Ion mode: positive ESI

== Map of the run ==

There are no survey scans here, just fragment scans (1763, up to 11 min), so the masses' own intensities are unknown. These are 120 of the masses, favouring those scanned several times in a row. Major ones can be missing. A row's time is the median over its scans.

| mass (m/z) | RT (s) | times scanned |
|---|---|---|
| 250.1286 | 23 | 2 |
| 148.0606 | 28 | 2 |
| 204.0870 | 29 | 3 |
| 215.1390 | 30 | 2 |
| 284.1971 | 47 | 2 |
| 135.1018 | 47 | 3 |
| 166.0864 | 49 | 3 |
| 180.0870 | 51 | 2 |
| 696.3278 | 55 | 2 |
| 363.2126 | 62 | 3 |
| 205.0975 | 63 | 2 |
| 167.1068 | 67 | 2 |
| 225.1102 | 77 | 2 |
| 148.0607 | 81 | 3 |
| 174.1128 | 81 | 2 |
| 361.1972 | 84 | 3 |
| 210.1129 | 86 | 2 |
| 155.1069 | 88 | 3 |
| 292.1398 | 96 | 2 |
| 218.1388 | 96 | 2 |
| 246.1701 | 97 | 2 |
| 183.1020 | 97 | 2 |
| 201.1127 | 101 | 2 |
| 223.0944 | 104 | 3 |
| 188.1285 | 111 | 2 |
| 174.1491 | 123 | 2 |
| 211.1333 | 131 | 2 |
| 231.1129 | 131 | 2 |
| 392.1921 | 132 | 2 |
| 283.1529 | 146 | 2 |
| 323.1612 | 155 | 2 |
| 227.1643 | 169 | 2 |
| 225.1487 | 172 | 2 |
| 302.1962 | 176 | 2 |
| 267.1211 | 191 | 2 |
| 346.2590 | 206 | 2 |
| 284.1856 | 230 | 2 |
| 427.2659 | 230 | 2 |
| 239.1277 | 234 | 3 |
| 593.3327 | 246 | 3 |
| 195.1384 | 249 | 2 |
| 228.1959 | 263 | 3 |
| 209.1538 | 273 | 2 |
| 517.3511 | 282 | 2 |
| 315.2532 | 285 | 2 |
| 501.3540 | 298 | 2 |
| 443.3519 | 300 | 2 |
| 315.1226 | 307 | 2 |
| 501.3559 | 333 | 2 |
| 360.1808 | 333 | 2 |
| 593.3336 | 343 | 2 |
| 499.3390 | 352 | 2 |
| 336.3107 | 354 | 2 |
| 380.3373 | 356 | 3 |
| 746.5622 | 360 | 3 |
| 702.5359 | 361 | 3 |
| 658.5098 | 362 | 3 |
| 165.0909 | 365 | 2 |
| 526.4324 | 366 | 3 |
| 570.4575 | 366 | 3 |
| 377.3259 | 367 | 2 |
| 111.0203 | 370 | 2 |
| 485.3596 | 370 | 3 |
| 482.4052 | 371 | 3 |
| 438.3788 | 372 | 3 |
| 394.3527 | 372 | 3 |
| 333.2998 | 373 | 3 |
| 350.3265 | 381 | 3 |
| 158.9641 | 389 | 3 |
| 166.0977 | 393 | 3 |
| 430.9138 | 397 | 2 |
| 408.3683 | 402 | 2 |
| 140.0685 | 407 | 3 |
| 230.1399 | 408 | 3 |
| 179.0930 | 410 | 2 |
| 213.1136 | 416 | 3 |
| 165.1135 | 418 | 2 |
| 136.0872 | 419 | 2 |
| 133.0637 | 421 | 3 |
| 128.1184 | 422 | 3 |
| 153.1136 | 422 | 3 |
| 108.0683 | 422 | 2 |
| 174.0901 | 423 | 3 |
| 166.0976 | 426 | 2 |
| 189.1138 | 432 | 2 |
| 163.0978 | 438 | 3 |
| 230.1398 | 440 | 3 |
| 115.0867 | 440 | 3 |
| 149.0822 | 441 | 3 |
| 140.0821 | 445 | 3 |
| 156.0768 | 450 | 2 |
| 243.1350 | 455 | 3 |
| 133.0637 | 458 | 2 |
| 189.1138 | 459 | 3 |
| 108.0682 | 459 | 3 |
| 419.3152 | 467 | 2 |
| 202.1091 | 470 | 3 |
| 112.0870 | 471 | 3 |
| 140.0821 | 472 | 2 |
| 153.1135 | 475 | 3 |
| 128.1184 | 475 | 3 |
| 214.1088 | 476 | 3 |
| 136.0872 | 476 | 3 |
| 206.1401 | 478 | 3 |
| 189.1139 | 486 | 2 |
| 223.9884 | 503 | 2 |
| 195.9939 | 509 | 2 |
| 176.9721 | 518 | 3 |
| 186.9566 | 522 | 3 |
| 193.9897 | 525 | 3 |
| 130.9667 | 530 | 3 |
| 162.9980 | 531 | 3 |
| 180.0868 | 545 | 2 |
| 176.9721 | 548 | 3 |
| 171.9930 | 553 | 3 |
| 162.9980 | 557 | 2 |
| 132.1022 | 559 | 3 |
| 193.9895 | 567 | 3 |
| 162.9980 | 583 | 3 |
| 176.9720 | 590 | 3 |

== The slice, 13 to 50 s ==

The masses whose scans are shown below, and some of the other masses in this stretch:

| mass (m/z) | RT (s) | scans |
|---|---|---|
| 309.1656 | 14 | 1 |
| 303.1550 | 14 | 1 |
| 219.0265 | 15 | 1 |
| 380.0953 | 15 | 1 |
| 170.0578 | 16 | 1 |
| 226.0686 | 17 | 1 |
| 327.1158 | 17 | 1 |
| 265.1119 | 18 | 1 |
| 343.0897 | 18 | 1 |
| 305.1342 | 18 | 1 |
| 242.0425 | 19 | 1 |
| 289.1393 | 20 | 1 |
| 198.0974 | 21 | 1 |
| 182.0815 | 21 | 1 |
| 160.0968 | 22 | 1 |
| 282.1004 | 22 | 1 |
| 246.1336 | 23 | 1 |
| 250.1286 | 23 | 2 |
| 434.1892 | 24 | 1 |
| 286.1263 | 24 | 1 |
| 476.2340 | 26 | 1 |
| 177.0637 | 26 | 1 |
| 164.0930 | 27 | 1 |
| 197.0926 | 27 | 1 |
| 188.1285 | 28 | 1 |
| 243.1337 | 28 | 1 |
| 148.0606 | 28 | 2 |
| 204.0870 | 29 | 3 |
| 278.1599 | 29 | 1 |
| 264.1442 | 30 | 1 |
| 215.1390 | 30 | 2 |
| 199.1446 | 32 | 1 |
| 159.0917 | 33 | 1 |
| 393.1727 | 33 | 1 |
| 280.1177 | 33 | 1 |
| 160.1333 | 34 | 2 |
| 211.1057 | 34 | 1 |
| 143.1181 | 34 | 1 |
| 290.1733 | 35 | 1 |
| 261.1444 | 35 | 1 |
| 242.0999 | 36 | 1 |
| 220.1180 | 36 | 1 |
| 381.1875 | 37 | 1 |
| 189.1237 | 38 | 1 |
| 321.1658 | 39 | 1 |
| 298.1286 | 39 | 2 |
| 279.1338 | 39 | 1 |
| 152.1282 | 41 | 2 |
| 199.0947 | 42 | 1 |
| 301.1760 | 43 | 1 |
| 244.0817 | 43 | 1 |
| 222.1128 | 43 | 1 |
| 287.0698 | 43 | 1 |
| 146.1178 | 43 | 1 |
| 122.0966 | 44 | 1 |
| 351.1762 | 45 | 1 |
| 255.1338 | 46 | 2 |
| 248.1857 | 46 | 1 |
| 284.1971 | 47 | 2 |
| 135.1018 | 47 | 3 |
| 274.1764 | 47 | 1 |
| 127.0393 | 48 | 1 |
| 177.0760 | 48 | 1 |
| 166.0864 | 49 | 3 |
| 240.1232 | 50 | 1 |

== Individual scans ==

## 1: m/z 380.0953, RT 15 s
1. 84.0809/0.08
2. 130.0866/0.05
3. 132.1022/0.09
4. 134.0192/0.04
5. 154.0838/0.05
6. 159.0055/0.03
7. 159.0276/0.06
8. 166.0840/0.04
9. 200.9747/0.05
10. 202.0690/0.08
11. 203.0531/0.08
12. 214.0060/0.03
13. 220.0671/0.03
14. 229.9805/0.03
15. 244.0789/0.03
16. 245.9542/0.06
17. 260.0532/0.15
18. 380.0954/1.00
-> Small ions: 132.1022 C6H14NO2+, 130.0866 C6H12NO2+, 84.0809 C5H10N+.

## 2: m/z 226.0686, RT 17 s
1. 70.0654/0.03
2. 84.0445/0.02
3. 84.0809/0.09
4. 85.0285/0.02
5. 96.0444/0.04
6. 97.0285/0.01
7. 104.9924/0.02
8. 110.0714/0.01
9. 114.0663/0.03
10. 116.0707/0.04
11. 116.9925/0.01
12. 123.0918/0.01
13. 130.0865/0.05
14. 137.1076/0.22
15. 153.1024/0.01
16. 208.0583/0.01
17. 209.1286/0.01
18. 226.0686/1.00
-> Tentative composition C8H13NNaO5+. This scan alone may not settle the call.

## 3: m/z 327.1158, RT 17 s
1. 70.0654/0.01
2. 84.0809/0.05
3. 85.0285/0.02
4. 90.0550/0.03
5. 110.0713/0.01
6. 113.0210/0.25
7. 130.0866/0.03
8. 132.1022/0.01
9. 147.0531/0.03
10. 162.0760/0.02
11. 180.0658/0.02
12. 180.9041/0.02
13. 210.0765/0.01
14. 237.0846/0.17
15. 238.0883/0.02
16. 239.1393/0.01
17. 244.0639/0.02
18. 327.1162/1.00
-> [M+Na]+ of C12H20N2O7; a weak lead is Deoxyfructosazine, OCC(O)C(O)Cc1cnc(C(O)C(O)C(O)CO)cn1 or something close to it. (p = 0.61). Class: Diazines.
Chance of each structure for C12H20N2O7 [M+Na]+:
Deoxyfructosazine, OCC(O)C(O)Cc1cnc(C(O)C(O)C(O)CO)cn1, p=0.42
OCC(O)C(O)Cc1cncc(C(O)C(O)C(O)CO)n1, p=0.23
other, p=0.35
Peaks:
m/z 327.1162 C12H20N2NaO7+ (precursor)
m/z 237.0846 C9H14N2NaO4+
m/z 210.0765 C10H12NO4+
m/z 180.0658 C9H10NO3+
m/z 162.0760 C6H12NO4+
m/z 147.0531 C6H8N2NaO+
m/z 132.1022 C6H14NO2+
m/z 130.0866 C6H12NO2+
m/z 113.0210 C3H6NaO3+
m/z 90.0550 C3H8NO2+
m/z 85.0285 C4H5O2+
m/z 84.0809 C5H10N+
m/z 70.0654 C4H8N+

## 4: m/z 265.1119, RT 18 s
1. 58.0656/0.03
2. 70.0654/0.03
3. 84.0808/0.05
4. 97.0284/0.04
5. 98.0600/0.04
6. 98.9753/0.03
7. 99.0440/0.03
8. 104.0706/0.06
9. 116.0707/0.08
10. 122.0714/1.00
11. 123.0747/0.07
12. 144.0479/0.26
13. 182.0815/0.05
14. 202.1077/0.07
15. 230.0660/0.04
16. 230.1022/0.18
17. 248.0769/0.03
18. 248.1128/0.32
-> Ion formula C12H17N4OS+; adduct and structure open. (p = 0.98). Class: Diazines. This scan alone may not settle the call.
Peaks:
m/z 144.0479 C6H10NOS+
m/z 122.0714 C6H8N3+
m/z 84.0808 C5H10N+

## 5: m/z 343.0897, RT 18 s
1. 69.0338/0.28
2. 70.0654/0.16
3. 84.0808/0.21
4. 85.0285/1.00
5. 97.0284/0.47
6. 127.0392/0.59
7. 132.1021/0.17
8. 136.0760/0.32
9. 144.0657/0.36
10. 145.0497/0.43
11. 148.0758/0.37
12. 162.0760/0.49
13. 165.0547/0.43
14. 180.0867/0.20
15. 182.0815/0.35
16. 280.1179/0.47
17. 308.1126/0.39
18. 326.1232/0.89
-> Appears at about the same time as scan 3, and the two masses fit one molecule, C12H20N2O7, as [M+Na]+ there and [M+K]+ here. Without that clue: Small ions: 145.0497 C6H9O4+, 144.0657 C6H10NO3+, 136.0760 C8H10NO+, 132.1021 C6H14NO2+, 127.0392 C6H7O3+, 97.0284 C5H5O2+, 85.0285 C4H5O2+, 84.0808 C5H10N+, 70.0654 C4H8N+, 69.0338 C4H5O+.

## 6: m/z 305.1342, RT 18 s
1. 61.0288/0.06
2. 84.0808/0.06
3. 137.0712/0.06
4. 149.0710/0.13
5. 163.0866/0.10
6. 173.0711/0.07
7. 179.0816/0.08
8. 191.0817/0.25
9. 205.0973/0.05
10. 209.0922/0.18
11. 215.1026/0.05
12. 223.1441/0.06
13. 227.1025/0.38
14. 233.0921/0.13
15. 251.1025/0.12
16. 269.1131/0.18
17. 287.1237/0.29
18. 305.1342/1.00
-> Appears at about the same time as scan 3, and the two masses fit one molecule, C12H20N2O7, as [M+Na]+ there and [M+H]+ here. [M+H]+ of C12H20N2O7; probably Deoxyfructosazine, OCC(O)C(O)Cc1cnc(C(O)C(O)C(O)CO)cn1 or a near isomer. (p = 0.73). Class: Diazines.
Chance of each structure for C12H20N2O7 [M+H]+:
Deoxyfructosazine, OCC(O)C(O)Cc1cnc(C(O)C(O)C(O)CO)cn1, p=0.11
OCC(O)C(O)Cc1cncc(C(O)C(O)C(O)CO)n1, p=0.11
other, p=0.78
Peaks:
m/z 305.1342 C12H21N2O7+ (precursor)
m/z 287.1237 C12H19N2O6+
m/z 269.1131 C12H17N2O5+
m/z 251.1025 C12H15N2O4+
m/z 233.0921 C12H13N2O3+
m/z 227.1025 C10H15N2O4+
m/z 215.1026 C9H15N2O4+
m/z 209.0922 C10H13N2O3+
m/z 205.0973 C11H13N2O2+
m/z 191.0817 C10H11N2O2+
m/z 179.0816 C9H11N2O2+
m/z 173.0711 C10H9N2O+
m/z 163.0866 C9H11N2O+
m/z 149.0710 C8H9N2O+
m/z 137.0712 C7H9N2O+
m/z 84.0808 C5H10N+
m/z 61.0288 C2H5O2+

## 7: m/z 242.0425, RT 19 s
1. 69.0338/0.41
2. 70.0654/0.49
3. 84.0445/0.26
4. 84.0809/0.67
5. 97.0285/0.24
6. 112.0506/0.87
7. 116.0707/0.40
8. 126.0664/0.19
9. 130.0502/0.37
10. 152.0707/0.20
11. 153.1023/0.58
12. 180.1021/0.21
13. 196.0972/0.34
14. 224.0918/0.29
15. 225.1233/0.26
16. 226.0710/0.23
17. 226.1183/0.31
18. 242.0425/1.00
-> Small ions: 130.0502 C5H8NO3+, 126.0664 C5H8N3O+, 116.0707 C5H10NO2+, 112.0506 C4H6N3O+, 97.0285 C5H5O2+, 84.0809 C5H10N+, 84.0445 C4H6NO+, 70.0654 C4H8N+, 69.0338 C4H5O+.

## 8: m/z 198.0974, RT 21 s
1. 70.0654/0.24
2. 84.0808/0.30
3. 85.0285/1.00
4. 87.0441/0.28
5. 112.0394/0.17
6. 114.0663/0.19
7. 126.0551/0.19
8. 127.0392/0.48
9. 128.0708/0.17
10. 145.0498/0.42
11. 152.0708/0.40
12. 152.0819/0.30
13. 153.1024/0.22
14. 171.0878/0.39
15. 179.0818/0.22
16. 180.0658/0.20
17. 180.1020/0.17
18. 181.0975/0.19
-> Tentative composition C6H16NO6+. (p = 0.86).
Peaks:
m/z 145.0498 C6H9O4+
m/z 127.0392 C6H7O3+
m/z 126.0551 C6H8NO2+
m/z 112.0394 C5H6NO2+
m/z 87.0441 C4H7O2+
m/z 85.0285 C4H5O2+
m/z 84.0808 C5H10N+
m/z 70.0654 C4H8N+

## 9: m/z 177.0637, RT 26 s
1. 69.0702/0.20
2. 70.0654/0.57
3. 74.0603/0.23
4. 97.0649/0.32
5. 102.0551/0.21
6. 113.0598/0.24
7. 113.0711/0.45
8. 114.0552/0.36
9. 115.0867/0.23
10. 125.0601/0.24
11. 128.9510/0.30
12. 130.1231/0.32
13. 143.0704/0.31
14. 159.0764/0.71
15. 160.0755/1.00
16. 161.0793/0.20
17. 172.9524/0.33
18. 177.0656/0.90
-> Small ions: 125.0601 C7H9O2+, 114.0552 C5H8NO2+, 113.0711 C5H9N2O+, 113.0598 C6H9O2+, 102.0551 C4H8NO2+, 97.0649 C6H9O+, 74.0603 C3H8NO+, 70.0654 C4H8N+, 69.0702 C5H9+.

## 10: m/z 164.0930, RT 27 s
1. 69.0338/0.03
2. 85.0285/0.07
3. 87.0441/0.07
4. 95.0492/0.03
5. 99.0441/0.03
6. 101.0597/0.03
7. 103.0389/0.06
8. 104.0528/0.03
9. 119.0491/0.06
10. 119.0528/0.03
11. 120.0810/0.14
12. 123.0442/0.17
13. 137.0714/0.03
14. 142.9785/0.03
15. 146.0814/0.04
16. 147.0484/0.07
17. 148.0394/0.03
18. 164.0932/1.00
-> Tentative composition C7H10N5+. This spectrum alone may not be enough to confirm it.

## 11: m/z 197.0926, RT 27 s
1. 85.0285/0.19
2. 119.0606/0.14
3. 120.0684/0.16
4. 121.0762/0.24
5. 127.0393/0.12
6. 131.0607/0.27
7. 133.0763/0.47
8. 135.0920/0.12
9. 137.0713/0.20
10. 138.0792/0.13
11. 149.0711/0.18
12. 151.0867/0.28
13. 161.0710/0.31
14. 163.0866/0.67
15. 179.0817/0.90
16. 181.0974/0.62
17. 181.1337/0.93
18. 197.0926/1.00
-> Ion formula C9H13N2O3+; adduct and structure open. (p = 0.96).
Peaks:
m/z 197.0926 C9H13N2O3+ (precursor)
m/z 179.0817 C9H11N2O2+
m/z 161.0710 C9H9N2O+
m/z 151.0867 C8H11N2O+
m/z 149.0711 C8H9N2O+
m/z 138.0792 C7H10N2O+•
m/z 137.0713 C7H9N2O+
m/z 135.0920 C8H11N2+
m/z 133.0763 C8H9N2+
m/z 131.0607 C8H7N2+
m/z 127.0393 C6H7O3+
m/z 121.0762 C7H9N2+
m/z 120.0684 C7H8N2+•
m/z 119.0606 C7H7N2+
m/z 85.0285 C4H5O2+

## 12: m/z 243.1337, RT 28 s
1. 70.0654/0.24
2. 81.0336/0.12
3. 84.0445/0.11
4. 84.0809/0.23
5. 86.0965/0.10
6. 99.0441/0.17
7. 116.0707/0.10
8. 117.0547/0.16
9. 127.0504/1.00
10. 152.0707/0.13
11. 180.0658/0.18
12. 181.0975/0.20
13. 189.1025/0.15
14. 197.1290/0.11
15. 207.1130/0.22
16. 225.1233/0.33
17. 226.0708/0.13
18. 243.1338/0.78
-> C11H19N2O4+; most likely C11H18N2O4 as [M+H]+. No structure assigned. (p = 0.72).
Chance of each structure for C11H18N2O4 [M+H]+:
CC1=CN(C2CC(O)C(CO)O2)C(=O)NC1C, p=0.11
other, p=0.89
Peaks:
m/z 243.1338 C11H19N2O4+ (precursor)
m/z 225.1233 C11H17N2O3+
m/z 207.1130 C11H15N2O2+
m/z 197.1290 C10H17N2O2+
m/z 189.1025 C11H13N2O+
m/z 181.0975 C9H13N2O2+
m/z 180.0658 C9H10NO3+
m/z 152.0707 C8H10NO2+
m/z 127.0504 C5H7N2O2+
m/z 117.0547 C5H9O3+
m/z 116.0707 C5H10NO2+
m/z 99.0441 C5H7O2+
m/z 86.0965 C5H12N+
m/z 84.0809 C5H10N+
m/z 84.0445 C4H6NO+
m/z 81.0336 C5H5O+
m/z 70.0654 C4H8N+

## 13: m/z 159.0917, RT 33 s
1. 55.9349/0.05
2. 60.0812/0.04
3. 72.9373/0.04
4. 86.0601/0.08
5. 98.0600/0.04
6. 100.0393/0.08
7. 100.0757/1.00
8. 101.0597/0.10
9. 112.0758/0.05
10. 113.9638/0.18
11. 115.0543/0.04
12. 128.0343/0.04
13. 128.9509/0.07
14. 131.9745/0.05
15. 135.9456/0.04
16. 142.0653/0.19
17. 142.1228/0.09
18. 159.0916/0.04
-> Tentative composition C10H11N2+. Much of the strong signal is not assigned to this ion.

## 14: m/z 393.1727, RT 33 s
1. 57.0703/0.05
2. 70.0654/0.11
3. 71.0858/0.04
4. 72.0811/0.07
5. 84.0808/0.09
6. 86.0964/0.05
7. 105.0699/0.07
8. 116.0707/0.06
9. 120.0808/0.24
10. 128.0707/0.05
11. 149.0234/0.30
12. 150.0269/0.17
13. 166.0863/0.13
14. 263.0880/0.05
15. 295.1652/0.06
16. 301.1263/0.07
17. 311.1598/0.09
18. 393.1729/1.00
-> Small ions: 128.0707 C6H10NO2+, 120.0808 C8H10N+, 116.0707 C5H10NO2+, 105.0699 C8H9+, 86.0964 C5H12N+, 84.0808 C5H10N+, 72.0811 C4H10N+, 71.0858 C5H11+, 70.0654 C4H8N+, 57.0703 C4H9+.

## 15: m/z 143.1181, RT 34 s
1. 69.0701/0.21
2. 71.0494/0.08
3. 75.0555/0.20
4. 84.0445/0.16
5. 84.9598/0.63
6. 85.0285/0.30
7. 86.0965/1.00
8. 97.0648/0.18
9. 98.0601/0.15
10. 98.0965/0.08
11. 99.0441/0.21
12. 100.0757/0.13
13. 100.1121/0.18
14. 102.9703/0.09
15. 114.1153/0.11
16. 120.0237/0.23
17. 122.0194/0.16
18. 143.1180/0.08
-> Tentative composition C7H15N2O+. (p = 0.81).
Peaks:
m/z 143.1180 C7H15N2O+ (precursor)
m/z 100.1121 C6H14N+
m/z 100.0757 C5H10NO+
m/z 98.0965 C6H12N+
m/z 98.0601 C5H8NO+
m/z 97.0648 C6H9O+
m/z 86.0965 C5H12N+
m/z 84.0445 C4H6NO+
m/z 75.0555 C2H7N2O+
m/z 71.0494 C4H7O+
m/z 69.0701 C5H9+

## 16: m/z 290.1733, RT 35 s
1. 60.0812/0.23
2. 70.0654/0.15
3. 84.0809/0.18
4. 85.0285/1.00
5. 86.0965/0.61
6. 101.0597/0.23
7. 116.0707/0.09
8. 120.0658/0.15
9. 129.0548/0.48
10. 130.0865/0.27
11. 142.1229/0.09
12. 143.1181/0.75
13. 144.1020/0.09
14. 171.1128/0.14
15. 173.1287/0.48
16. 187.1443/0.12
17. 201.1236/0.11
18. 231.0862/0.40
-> Small ions: 144.1020 C7H14NO2+, 143.1181 C7H15N2O+, 142.1229 C8H16NO+, 130.0865 C6H12NO2+, 129.0548 C6H9O3+, 120.0658 C4H10NO3+, 116.0707 C5H10NO2+, 101.0597 C5H9O2+, 86.0965 C5H12N+, 85.0285 C4H5O2+, 84.0809 C5H10N+, 70.0654 C4H8N+, 60.0812 C3H10N+.

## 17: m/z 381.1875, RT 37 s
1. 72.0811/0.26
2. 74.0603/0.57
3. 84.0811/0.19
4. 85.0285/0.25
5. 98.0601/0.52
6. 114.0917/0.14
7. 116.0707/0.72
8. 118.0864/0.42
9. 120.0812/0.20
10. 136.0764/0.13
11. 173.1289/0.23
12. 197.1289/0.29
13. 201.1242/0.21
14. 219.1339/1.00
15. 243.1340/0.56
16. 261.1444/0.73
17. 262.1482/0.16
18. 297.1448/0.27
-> C15H29N2O9+; most likely C15H28N2O9 as [M+H]+. No structure assigned. (p = 0.83).
Peaks:
m/z 297.1448 C14H21N2O5+
m/z 261.1444 C11H21N2O5+
m/z 243.1340 C11H19N2O4+
m/z 219.1339 C9H19N2O4+
m/z 201.1242 C9H17N2O3+
m/z 197.1289 C10H17N2O2+
m/z 173.1289 C8H17N2O2+
m/z 136.0764 C8H10NO+
m/z 120.0812 C8H10N+
m/z 118.0864 C5H12NO2+
m/z 116.0707 C5H10NO2+
m/z 114.0917 C6H12NO+
m/z 98.0601 C5H8NO+
m/z 85.0285 C4H5O2+
m/z 84.0811 C5H10N+
m/z 74.0603 C3H8NO+
m/z 72.0811 C4H10N+

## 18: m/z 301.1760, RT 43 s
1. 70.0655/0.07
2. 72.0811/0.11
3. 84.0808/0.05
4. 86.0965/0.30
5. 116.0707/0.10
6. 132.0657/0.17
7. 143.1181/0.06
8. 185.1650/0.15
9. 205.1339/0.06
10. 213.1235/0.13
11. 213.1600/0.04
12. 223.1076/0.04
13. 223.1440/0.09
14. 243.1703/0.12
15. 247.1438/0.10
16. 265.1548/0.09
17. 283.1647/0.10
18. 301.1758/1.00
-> Tentative composition C14H25N2O5+. (p = 0.79).
Chance of each structure for C14H24N2O5 [M+H]+:
CC12CN3CC(C)(CN(C1)C3C(O)C(O)C(O)CO)C2=O, p=0.16
other, p=0.84
Peaks:
m/z 301.1758 C14H25N2O5+ (precursor)
m/z 283.1647 C14H23N2O4+
m/z 265.1548 C14H21N2O3+
m/z 247.1438 C14H19N2O2+
m/z 243.1703 C12H23N2O3+
m/z 223.1440 C12H19N2O2+
m/z 223.1076 C11H15N2O3+
m/z 213.1600 C11H21N2O2+
m/z 213.1235 C10H17N2O3+
m/z 205.1339 C12H17N2O+
m/z 185.1650 C10H21N2O+
m/z 143.1181 C7H15N2O+
m/z 132.0657 C5H10NO3+
m/z 116.0707 C5H10NO2+
m/z 86.0965 C5H12N+
m/z 84.0808 C5H10N+
m/z 72.0811 C4H10N+
m/z 70.0655 C4H8N+

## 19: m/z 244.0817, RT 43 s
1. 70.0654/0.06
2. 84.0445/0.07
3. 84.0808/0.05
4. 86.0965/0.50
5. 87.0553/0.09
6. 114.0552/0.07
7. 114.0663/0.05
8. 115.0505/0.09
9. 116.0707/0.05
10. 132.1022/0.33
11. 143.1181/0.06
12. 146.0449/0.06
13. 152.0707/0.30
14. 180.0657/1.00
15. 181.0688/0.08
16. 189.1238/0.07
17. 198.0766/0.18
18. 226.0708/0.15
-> C10H14NO6+; most likely C10H13NO6 as [M+H]+. No structure assigned. (p = 0.94). Class: Carboxylic acids and derivatives.
Chance of each structure for C10H13NO6 [M+H]+:
2-(2,6-dioxopiperidin-1-yl)pentanedioic acid, O=C(O)CCC(C(=O)O)N1C(=O)CCCC1=O, p=0.09
Cc1cc(O)n(C(CCC(=O)O)C(=O)O)c1O (in silico), p=0.04
other, p=0.87
Peaks:
m/z 226.0708 C10H12NO5+
m/z 198.0766 C9H12NO4+
m/z 180.0657 C9H10NO3+
m/z 152.0707 C8H10NO2+
m/z 146.0449 C5H8NO4+
m/z 116.0707 C5H10NO2+
m/z 114.0552 C5H8NO2+
m/z 84.0808 C5H10N+
m/z 84.0445 C4H6NO+
m/z 70.0654 C4H8N+

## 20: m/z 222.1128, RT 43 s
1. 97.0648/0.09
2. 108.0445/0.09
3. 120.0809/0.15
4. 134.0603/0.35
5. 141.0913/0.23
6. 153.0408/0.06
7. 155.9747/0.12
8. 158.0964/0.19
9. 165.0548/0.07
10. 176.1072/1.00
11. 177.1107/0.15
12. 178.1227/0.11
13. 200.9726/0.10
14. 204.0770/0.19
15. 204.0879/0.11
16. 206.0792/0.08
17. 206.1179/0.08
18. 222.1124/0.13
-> C12H16NO3+; most likely C12H15NO3 as [M+H]+. No structure assigned. (p = 0.94).
Peaks:
m/z 222.1124 C12H16NO3+ (precursor)
m/z 178.1227 C11H16NO+
m/z 176.1072 C11H14NO+
m/z 165.0548 C9H9O3+
m/z 158.0964 C11H12N+
m/z 141.0913 C8H13O2+
m/z 134.0603 C8H8NO+
m/z 120.0809 C8H10N+
m/z 108.0445 C6H6NO+
m/z 97.0648 C6H9O+

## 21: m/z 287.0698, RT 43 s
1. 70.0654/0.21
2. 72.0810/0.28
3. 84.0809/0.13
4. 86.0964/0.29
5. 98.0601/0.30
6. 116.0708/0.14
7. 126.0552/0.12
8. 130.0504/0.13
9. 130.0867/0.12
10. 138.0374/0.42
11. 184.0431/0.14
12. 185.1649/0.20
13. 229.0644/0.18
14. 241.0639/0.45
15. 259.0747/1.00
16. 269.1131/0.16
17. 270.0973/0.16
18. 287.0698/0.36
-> C11H15N2O5S+; most likely C11H14N2O5S as [M+H]+. No structure assigned. (p = 0.72).
Peaks:
m/z 287.0698 C11H15N2O5S+ (precursor)
m/z 259.0747 C10H15N2O4S+
m/z 241.0639 C10H13N2O3S+
m/z 229.0644 C9H13N2O3S+
m/z 184.0431 C8H10NO2S+
m/z 138.0374 C7H8NS+
m/z 130.0867 C6H12NO2+
m/z 130.0504 C5H8NO3+
m/z 126.0552 C6H8NO2+
m/z 116.0708 C5H10NO2+
m/z 98.0601 C5H8NO+
m/z 86.0964 C5H12N+
m/z 84.0809 C5H10N+
m/z 72.0810 C4H10N+
m/z 70.0654 C4H8N+

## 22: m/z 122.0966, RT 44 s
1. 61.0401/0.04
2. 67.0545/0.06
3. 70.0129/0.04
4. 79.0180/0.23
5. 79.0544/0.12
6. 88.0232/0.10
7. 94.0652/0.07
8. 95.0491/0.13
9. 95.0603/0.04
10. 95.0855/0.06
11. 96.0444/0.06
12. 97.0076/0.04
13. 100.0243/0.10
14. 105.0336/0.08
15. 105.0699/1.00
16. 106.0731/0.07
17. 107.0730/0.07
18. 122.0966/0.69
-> Ion formula C8H12N+; adduct and structure open. (p = 1.00).
Peaks:
m/z 122.0966 C8H12N+ (precursor)
m/z 105.0699 C8H9+
m/z 95.0855 C7H11+
m/z 94.0652 C6H8N+
m/z 79.0544 C6H7+
m/z 67.0545 C5H7+

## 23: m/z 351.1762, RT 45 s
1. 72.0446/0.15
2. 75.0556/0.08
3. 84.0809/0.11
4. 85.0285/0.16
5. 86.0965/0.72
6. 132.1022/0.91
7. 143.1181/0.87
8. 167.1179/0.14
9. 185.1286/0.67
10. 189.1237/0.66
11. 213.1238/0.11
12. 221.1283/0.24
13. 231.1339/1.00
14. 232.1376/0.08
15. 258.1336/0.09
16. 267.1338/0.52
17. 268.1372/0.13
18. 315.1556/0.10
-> C14H27N2O8+; most likely C14H26N2O8 as [M+H]+. No structure assigned. (p = 0.98). Class: Carboxylic acids and derivatives.
Peaks:
m/z 315.1556 C14H23N2O6+
m/z 267.1338 C13H19N2O4+
m/z 258.1336 C12H20NO5+
m/z 231.1339 C10H19N2O4+
m/z 221.1283 C12H17N2O2+
m/z 213.1238 C10H17N2O3+
m/z 189.1237 C8H17N2O3+
m/z 185.1286 C9H17N2O2+
m/z 167.1179 C9H15N2O+
m/z 143.1181 C7H15N2O+
m/z 132.1022 C6H14NO2+
m/z 86.0965 C5H12N+
m/z 85.0285 C4H5O2+
m/z 84.0809 C5H10N+
m/z 75.0556 C2H7N2O+
m/z 72.0446 C3H6NO+

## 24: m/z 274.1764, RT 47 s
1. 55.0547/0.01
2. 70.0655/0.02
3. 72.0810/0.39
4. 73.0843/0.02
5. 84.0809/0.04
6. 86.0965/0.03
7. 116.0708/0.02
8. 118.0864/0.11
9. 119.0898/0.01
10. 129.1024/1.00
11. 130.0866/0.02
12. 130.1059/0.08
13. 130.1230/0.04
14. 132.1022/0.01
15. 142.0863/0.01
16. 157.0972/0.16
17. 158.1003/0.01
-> C12H24N3O4+; most likely C12H23N3O4 as [M+H]+. No structure assigned. (p = 1.00).
Chance of each structure for C12H23N3O4 [M+H]+:
Gly-Val-Val, CC(C)C(NC(=O)C(NC(=O)CN)C(C)C)C(=O)O, p=0.45
Val-Gly-Val, CC(C)C(N)C(=O)NCC(=O)NC(C(=O)O)C(C)C, p=0.05
other, p=0.50
Peaks:
m/z 157.0972 C7H13N2O2+
m/z 130.1230 C7H16NO+
m/z 129.1024 C6H13N2O+
m/z 118.0864 C5H12NO2+
m/z 72.0810 C4H10N+

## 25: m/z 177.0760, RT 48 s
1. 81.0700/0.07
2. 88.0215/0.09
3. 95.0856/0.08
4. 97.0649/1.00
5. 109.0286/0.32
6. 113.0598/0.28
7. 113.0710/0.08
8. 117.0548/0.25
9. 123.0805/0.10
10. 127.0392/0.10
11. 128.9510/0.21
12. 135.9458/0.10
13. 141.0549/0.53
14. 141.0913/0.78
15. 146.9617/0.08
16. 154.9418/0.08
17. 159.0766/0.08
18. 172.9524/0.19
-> C7H13O5+; most likely C7H12O5 as [M+H]+. No structure assigned. (p = 0.97).
Chance of each structure for C7H12O5 [M+H]+:
3-Hydroxy-5-methoxy-3-methyl-5-oxopentanoic acid, COC(=O)CC(C)(O)CC(=O)O, p=0.32
other, p=0.68
Peaks:
m/z 141.0549 C7H9O3+
m/z 127.0392 C6H7O3+
m/z 117.0548 C5H9O3+
m/z 113.0598 C6H9O2+
m/z 109.0286 C6H5O2+
m/z 97.0649 C6H9O+
m/z 81.0700 C6H9+

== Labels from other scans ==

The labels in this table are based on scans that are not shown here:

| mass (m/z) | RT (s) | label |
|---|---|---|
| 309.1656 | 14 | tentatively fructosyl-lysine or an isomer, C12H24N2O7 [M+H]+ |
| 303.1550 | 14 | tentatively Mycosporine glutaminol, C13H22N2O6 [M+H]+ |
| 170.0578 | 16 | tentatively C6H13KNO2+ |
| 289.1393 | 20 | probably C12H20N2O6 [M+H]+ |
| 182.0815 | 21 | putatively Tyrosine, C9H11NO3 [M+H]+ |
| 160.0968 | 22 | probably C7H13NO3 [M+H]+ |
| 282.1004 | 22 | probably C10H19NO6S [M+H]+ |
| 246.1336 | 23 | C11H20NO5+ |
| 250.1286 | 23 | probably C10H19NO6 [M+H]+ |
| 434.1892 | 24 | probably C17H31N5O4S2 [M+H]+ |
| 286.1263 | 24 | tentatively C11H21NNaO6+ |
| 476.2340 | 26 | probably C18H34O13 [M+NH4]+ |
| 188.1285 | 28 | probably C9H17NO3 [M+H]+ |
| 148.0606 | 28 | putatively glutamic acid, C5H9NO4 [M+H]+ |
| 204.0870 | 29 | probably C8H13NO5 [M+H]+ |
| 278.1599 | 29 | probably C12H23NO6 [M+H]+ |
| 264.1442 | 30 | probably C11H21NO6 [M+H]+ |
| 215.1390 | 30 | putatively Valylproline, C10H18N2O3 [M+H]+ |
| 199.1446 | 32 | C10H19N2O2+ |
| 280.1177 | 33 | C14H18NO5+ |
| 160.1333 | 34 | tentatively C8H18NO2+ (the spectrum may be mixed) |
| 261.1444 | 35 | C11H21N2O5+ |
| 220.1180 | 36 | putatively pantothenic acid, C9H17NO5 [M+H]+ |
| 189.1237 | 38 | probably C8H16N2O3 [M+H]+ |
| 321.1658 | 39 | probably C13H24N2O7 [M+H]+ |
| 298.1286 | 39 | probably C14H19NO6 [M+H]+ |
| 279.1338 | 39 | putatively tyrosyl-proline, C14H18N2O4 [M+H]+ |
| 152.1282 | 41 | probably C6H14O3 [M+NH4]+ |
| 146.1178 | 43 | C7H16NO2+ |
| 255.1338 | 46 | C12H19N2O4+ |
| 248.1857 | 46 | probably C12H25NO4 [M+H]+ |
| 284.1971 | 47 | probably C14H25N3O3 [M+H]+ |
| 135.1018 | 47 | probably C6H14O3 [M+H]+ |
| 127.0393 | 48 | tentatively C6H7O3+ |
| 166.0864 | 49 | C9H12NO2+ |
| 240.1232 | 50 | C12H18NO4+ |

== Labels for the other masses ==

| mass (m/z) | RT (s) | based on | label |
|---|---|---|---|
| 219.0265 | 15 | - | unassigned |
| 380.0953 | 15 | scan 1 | unassigned |
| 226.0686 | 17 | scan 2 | tentatively C8H13NNaO5+ |
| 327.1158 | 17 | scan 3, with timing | probably [M+Na]+ of the molecule that gives 305.1342 (likely Deoxyfructosazine or an isomer) |
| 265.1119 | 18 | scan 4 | probably C12H17N4OS+ |
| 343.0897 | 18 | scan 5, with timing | probably [M+K]+ of the molecule that gives 305.1342 (likely Deoxyfructosazine or an isomer) |
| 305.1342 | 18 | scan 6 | likely Deoxyfructosazine or an isomer, C12H20N2O7 [M+H]+ |
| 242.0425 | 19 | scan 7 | unassigned |
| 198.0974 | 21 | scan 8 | tentatively C6H16NO6+ |
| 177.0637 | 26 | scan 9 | unassigned |
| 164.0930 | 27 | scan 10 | tentatively C7H10N5+ |
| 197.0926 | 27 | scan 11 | C9H13N2O3+ |
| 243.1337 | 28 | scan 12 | probably C11H18N2O4 [M+H]+ |
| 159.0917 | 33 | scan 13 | tentatively C10H11N2+ (the spectrum may be mixed) |
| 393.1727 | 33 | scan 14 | unassigned |
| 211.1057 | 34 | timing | probably [M+Na]+ of the molecule that gives 189.1237 (C8H16N2O3) |
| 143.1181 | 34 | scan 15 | tentatively C7H15N2O+ |
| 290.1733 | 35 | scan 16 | unassigned |
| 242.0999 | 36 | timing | probably [M+Na]+ of the molecule that gives 220.1180 (putatively pantothenic acid) |
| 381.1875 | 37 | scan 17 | probably C15H28N2O9 [M+H]+ |
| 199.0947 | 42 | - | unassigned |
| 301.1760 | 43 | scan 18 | tentatively C14H25N2O5+ |
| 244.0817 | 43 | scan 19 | probably C10H13NO6 [M+H]+ |
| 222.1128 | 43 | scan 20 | probably C12H15NO3 [M+H]+ |
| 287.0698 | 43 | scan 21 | probably C11H14N2O5S [M+H]+ |
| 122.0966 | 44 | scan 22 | C8H12N+ |
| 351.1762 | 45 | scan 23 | probably C14H26N2O8 [M+H]+ |
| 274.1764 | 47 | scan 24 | probably C12H23N3O4 [M+H]+ |
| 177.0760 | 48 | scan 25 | probably C7H12O5 [M+H]+ |

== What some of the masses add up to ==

- At 18 s, 3 masses probably come from one molecule, likely Deoxyfructosazine or an isomer (C12H20N2O7): 305.1342 [M+H]+, 327.1158 [M+Na]+ and 343.0897 [M+K]+.
- At 36 s, 2 masses probably come from one molecule, putatively pantothenic acid (C9H17NO5): 220.1180 [M+H]+ and 242.0999 [M+Na]+.
- At 38 s, 2 masses probably come from one molecule, C8H16N2O3: 189.1237 [M+H]+ and 211.1057 [M+Na]+.